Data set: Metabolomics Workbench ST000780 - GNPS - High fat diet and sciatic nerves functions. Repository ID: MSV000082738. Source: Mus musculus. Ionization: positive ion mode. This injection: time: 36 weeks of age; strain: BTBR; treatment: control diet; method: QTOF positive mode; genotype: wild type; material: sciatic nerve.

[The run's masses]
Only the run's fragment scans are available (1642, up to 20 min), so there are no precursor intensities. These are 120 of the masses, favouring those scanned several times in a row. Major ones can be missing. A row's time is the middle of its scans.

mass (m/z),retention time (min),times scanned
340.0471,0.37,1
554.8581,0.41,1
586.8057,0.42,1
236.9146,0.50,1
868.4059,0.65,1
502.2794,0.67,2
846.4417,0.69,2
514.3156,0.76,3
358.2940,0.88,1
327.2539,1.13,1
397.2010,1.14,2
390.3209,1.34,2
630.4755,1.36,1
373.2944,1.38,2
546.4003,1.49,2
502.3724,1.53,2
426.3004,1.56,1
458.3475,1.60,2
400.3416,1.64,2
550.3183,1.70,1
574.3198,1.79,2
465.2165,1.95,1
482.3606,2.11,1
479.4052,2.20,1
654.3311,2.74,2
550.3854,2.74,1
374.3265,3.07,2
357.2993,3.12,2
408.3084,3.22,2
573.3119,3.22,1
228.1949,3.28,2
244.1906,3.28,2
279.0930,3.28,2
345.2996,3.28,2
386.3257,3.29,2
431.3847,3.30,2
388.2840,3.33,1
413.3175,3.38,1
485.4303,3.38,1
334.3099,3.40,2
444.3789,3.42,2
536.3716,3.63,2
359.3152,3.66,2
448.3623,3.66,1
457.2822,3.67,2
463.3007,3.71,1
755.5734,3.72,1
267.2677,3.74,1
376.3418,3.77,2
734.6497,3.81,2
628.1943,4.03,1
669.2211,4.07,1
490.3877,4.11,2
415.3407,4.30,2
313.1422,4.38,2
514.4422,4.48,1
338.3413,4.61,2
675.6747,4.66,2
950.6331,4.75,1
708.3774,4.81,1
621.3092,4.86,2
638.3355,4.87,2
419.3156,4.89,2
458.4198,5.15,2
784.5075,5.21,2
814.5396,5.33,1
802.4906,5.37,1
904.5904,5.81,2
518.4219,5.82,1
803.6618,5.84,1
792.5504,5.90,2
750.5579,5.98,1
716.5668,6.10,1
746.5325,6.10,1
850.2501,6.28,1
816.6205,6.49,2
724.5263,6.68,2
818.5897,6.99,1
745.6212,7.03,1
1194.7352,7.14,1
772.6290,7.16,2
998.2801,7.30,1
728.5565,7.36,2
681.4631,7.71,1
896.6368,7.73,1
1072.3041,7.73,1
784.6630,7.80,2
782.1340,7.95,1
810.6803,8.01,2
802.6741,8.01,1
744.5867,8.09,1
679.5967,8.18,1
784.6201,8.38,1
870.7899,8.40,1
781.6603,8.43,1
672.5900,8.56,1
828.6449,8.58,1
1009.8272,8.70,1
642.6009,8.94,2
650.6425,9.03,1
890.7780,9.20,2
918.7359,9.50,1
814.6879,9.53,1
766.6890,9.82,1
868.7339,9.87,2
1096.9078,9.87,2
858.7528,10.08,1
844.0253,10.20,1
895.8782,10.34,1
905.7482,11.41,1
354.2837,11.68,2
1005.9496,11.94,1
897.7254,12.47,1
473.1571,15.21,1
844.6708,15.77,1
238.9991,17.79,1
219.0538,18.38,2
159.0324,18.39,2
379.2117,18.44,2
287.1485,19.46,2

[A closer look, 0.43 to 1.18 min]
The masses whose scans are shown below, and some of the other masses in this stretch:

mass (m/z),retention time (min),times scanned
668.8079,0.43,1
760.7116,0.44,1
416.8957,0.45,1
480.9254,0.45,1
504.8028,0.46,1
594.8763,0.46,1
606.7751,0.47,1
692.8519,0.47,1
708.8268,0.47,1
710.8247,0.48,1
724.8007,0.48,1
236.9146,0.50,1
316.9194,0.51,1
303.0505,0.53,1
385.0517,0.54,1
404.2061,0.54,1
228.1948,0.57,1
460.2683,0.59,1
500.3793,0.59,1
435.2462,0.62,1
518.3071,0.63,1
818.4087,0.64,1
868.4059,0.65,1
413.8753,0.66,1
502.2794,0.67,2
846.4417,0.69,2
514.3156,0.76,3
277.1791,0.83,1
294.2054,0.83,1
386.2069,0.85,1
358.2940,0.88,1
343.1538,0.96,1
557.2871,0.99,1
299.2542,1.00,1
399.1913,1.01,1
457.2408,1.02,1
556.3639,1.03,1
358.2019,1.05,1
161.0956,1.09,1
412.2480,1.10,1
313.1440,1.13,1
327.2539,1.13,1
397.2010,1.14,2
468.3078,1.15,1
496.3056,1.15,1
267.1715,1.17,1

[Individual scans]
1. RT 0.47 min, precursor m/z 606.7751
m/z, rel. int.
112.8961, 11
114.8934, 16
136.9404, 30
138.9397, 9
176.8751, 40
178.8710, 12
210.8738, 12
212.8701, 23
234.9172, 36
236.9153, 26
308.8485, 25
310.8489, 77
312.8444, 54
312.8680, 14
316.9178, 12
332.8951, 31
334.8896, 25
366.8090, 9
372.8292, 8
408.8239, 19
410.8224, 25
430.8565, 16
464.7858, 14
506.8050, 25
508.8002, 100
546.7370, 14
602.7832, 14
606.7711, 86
Reads as inorganic or metal-containing ion.

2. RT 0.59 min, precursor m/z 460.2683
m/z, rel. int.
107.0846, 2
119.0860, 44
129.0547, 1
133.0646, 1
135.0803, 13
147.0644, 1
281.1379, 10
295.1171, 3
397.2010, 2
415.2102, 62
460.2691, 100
Best ion formula, uncertain: C26H38NO6+.
Annotated peaks:
- m/z 119.0860 C9H11+
- m/z 135.0803 C9H11O+
- m/z 281.1379 C15H21O5+
- m/z 295.1171 C15H19O6+
- m/z 415.2102 C24H31O6+
- m/z 460.2691 C26H38NO6+ precursor

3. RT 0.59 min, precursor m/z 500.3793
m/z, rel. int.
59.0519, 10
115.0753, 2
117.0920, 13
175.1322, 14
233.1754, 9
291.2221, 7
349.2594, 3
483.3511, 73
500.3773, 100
Tentatively PPG (8), CC(O)COC(C)COC(C)COC(C)COC(C)COC(C)COC(C)COC(C)CO or a related isomer (C24H50O9, [M+NH4]+). Likely class: Organooxygen compounds.
Annotated peaks:
- m/z 117.0920 C6H13O2+
- m/z 175.1322 C9H19O3+
- m/z 233.1754 C12H25O4+
- m/z 483.3511 C24H51O9+
- m/z 500.3773 C24H54NO9+ precursor
Chance of each structure for C24H50O9 [M+NH4]+:
- PPG (8), CC(O)COC(C)COC(C)COC(C)COC(C)COC(C)COC(C)COC(C)CO, p=20%
- CC(O)COC(C)COC(C)COC(C)COCC(C)OCC(C)OCC(C)OCC(C)O, p=7%
- OCCCOCCCOCCCOCCCOCCCOCCCOCCCOCCCO, p=6%
- not listed, p=67%

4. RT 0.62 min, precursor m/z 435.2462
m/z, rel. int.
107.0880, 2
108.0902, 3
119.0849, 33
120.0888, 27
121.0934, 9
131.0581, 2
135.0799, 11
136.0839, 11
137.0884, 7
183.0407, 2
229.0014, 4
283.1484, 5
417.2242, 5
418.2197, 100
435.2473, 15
Candidate ion formulas, none certain: C21H36N2NaO6+ 0.10. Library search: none.

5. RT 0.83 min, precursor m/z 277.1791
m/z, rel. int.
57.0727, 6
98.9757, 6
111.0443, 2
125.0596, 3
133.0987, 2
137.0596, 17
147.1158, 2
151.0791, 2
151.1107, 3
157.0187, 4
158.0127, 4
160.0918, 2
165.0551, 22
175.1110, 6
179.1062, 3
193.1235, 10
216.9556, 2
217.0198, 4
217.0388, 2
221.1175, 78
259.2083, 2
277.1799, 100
C17H25O3+; most likely C17H24O3 as [M+H]+. No structure assigned.
Annotated peaks:
- m/z 125.0596 C7H9O2+
- m/z 137.0596 C8H9O2+
- m/z 165.0551 C9H9O3+
- m/z 193.1235 C12H17O2+
- m/z 221.1175 C13H17O3+
- m/z 277.1799 C17H25O3+ precursor

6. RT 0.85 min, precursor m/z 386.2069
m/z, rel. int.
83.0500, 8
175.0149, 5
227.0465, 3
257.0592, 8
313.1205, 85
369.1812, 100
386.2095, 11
Best ion formula, uncertain: C19H33NO5P+.
Annotated peaks:
- m/z 83.0500 C5H7O+
- m/z 175.0149 C6H8O4P+
- m/z 257.0592 C11H14O5P+
- m/z 313.1205 C15H22O5P+
- m/z 369.1812 C19H30O5P+
- m/z 386.2095 C19H33NO5P+ precursor

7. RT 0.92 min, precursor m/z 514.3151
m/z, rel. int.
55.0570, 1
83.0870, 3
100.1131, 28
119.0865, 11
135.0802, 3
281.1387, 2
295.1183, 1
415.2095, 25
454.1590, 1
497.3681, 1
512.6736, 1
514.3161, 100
Fragments with one fitting formula: 119.0865 C9H11+, 100.1131 C6H14N+. No confident formula. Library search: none.

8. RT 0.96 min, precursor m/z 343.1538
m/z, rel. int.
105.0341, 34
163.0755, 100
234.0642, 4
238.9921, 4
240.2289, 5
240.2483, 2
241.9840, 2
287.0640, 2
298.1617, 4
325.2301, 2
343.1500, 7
Tentatively Di(propylene glycol) dibenzoate, CC(COCC(C)OC(=O)c1ccccc1)OC(=O)c1ccccc1 (C20H22O5, [M+H]+). Likely class: Benzene and substituted derivatives.
Annotated peaks:
- m/z 105.0341 C7H5O+
- m/z 163.0755 C10H11O2+
Chance of each structure for C20H22O5 [M+H]+:
- Di(propylene glycol) dibenzoate, CC(COCC(C)OC(=O)c1ccccc1)OC(=O)c1ccccc1, p=67%
- 2-(2-benzoyloxypropoxy)propyl benzoate, CC(COC(=O)c1ccccc1)OCC(C)OC(=O)c1ccccc1, p=9%
- 3-(3-benzoyloxypropoxy)propyl benzoate, O=C(OCCCOCCCOC(=O)c1ccccc1)c1ccccc1, p=8%
- 2-(1-benzoyloxypropan-2-yloxy)propyl benzoate, CC(COC(=O)c1ccccc1)OC(C)COC(=O)c1ccccc1, p=8%
- not listed, p=8%

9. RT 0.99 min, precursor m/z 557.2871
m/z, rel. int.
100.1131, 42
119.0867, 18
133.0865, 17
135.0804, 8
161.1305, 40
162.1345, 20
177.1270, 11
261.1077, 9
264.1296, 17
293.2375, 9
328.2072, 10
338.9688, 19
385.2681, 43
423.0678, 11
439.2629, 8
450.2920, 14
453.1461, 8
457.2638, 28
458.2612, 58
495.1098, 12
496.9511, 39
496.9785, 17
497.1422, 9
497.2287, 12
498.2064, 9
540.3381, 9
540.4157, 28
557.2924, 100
Fragments with one fitting formula: 119.0867 C9H11+, 100.1131 C6H14N+. No confident formula. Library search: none.

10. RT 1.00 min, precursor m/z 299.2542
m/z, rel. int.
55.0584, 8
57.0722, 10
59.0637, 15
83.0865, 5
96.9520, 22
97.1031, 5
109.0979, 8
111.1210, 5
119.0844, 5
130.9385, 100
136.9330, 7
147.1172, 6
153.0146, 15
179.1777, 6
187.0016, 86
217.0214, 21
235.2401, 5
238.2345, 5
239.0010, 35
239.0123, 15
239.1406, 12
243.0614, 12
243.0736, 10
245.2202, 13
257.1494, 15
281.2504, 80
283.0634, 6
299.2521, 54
Fragments with one fitting formula: 83.0865 C6H11+. No confident formula. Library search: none.

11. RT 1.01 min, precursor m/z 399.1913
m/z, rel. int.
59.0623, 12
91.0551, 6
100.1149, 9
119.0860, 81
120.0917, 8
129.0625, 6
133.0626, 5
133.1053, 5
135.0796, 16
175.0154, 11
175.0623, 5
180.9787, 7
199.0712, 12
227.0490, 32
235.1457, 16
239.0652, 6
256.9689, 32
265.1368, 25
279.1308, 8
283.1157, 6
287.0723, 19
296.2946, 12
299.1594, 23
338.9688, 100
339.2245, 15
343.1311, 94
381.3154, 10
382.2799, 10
Neutral losses: C4H8 to 343.1311. Fragments with one fitting formula: 119.0860 C9H11+, 91.0551 C7H7+. No confident formula. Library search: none.

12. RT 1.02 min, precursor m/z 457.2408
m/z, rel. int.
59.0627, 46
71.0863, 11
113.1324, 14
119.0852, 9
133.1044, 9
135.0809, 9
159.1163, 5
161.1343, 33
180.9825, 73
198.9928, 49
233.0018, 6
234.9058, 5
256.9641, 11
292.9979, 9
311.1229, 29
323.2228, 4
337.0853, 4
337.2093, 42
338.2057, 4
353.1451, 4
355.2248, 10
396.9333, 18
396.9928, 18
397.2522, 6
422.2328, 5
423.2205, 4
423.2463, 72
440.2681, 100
Fragments with one fitting formula: 113.1324 C8H17+, 71.0863 C5H11+. No confident formula. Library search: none.

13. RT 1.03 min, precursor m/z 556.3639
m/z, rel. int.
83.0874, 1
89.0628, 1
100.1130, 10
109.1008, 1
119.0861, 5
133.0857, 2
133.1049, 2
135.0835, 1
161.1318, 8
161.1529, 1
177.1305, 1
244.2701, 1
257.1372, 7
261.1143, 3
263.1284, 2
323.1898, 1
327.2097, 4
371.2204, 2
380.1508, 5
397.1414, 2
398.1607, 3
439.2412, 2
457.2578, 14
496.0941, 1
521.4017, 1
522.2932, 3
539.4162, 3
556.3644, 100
Fragments with one fitting formula: 119.0861 C9H11+, 100.1130 C6H14N+. No confident formula. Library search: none.

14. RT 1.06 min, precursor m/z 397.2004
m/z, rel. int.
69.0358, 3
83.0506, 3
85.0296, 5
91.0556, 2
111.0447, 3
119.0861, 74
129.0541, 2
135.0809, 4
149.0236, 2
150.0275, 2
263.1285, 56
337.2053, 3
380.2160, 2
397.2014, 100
Ion formula C24H29O5+; adduct and structure open.
Annotated peaks:
- m/z 85.0296 C4H5O2+
- m/z 119.0861 C9H11+
- m/z 135.0809 C9H11O+
- m/z 263.1285 C15H19O4+
- m/z 397.2014 C24H29O5+ precursor
Chance of each structure for C24H30O6 [M+H-H2O]+:
- Dimethyldibenzylidene sorbitol, Cc1ccc(C2OC3COC(c4ccc(C)c(C)c4)OC3C(C(O)CO)O2)cc1C, p=21%
- Cc1ccc(C)c(C2OC3COC(c4cc(C)ccc4C)OC3C(C(O)CO)O2)c1, p=4%
- not listed, p=75%

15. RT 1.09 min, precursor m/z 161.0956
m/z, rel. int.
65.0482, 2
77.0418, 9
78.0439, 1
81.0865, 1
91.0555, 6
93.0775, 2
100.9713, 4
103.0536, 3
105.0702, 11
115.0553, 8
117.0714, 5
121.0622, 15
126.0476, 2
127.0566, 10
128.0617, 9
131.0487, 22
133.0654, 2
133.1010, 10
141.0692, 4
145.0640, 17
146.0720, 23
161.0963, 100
Ion formula C11H13O+; adduct and structure open.
Annotated peaks:
- m/z 91.0555 C7H7+
- m/z 103.0536 C8H7+
- m/z 105.0702 C8H9+
- m/z 115.0553 C9H7+
- m/z 117.0714 C9H9+
- m/z 128.0617 C10H8+•
- m/z 131.0487 C9H7O+
- m/z 133.0654 C9H9O+
- m/z 133.1010 C10H13+
- m/z 146.0720 C10H10O+•
- m/z 161.0963 C11H13O+ precursor

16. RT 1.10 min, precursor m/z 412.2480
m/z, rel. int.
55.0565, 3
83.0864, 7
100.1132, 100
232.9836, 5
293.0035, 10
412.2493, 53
Candidate ion formulas, none certain: C25H34NO4+ 0.54. The first would be C25H33NO4 as [M+H]+. If C25H34NO4+: fragment formulas: 100.1132 C6H14N+, 83.0864 C6H11+. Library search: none.

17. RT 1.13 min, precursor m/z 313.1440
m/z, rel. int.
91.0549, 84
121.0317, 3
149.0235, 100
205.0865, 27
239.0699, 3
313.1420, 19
[M+H]+ of C19H20O4; probably Benzyl butyl phthalate, CCCCOC(=O)c1ccccc1C(=O)OCc1ccccc1 or a near isomer. Likely class: Benzene and substituted derivatives.
Annotated peaks:
- m/z 91.0549 C7H7+
- m/z 149.0235 C8H5O3+
- m/z 205.0865 C12H13O3+
- m/z 313.1420 C19H21O4+ precursor
Chance of each structure for C19H20O4 [M+H]+:
- Benzyl butyl phthalate, CCCCOC(=O)c1ccccc1C(=O)OCc1ccccc1, p=45%
- not listed, p=55%

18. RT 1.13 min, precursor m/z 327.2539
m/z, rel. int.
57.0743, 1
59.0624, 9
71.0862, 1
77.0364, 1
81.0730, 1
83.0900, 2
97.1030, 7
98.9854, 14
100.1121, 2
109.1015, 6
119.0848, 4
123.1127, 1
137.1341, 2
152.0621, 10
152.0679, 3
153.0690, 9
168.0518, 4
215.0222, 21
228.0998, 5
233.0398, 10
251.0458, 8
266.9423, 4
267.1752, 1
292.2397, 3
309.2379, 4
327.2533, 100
Fragments with one fitting formula: 137.1341 C10H17+, 109.1015 C8H13+, 100.1121 C6H14N+, 71.0862 C5H11+. No confident formula. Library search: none.

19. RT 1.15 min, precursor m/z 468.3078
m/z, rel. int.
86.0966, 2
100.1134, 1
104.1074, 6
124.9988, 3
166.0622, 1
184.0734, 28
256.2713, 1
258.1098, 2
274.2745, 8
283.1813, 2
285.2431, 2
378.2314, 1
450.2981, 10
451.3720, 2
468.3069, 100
[M+H]+ of LPC 14:0, C22H46NO7P (rule-based lipid annotation).
Annotated peaks:
- m/z 86.0966 C5H12N+
- m/z 104.1074 C5H14NO+
- m/z 184.0734 C5H15NO4P+
- m/z 258.1098 C8H21NO6P+
- m/z 274.2745 C16H36NO2+
- m/z 285.2431 C17H33O3+
- m/z 450.2981 C22H45NO6P+
- m/z 468.3069 C22H47NO7P+ precursor

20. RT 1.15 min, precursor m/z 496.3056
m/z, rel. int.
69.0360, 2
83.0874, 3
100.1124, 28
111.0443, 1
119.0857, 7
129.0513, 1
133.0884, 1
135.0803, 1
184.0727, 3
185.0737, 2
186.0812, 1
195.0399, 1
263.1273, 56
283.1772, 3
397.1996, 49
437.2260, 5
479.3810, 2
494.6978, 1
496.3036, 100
Fragments with one fitting formula: 119.0857 C9H11+, 100.1124 C6H14N+. No confident formula. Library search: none.

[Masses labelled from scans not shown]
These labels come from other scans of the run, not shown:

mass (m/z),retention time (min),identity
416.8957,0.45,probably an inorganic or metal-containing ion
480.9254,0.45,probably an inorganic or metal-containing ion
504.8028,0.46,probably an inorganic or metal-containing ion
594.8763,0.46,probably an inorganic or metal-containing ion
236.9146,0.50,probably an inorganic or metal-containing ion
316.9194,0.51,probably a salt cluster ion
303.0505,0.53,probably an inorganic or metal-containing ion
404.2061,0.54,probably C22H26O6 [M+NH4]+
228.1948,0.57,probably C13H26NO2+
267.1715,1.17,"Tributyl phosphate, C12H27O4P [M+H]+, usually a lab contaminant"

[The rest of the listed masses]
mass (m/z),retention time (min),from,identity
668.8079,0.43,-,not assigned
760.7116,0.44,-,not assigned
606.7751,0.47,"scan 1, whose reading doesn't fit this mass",not assigned
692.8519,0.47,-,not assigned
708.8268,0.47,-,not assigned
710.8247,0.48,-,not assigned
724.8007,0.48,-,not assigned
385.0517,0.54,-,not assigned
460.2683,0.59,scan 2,tentatively C26H38NO6+
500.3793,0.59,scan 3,"tentatively PPG (8) or an isomer, C24H50O9 [M+NH4]+, usually a lab contaminant"
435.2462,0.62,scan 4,not assigned
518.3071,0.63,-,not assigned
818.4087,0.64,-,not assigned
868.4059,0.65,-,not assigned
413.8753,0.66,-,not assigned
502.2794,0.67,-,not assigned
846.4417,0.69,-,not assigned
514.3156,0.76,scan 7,not assigned
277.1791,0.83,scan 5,probably C17H24O3 [M+H]+
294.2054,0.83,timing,probably [M+NH4]+ of the molecule that gives 277.1791 (C17H24O3)
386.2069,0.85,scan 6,tentatively C19H33NO5P+
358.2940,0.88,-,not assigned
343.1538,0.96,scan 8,"tentatively Di(propylene glycol) dibenzoate, C20H22O5 [M+H]+, usually a lab contaminant"
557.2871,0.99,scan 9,not assigned
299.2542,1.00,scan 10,not assigned
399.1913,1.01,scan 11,not assigned
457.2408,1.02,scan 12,not assigned
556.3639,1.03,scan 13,not assigned
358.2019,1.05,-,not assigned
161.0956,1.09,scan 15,C11H13O+
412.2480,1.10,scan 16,not assigned
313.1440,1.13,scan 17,"likely Benzyl butyl phthalate or an isomer, C19H20O4 [M+H]+, usually a lab contaminant"
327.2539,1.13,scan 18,not assigned
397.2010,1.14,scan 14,C24H29O5+
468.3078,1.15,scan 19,"LPC 14:0, C22H46NO7P [M+H]+"
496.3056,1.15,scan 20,not assigned

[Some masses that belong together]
- At 0.83 min, 2 masses probably come from one molecule, C17H24O3: 277.1791 [M+H]+ and 294.2054 [M+NH4]+.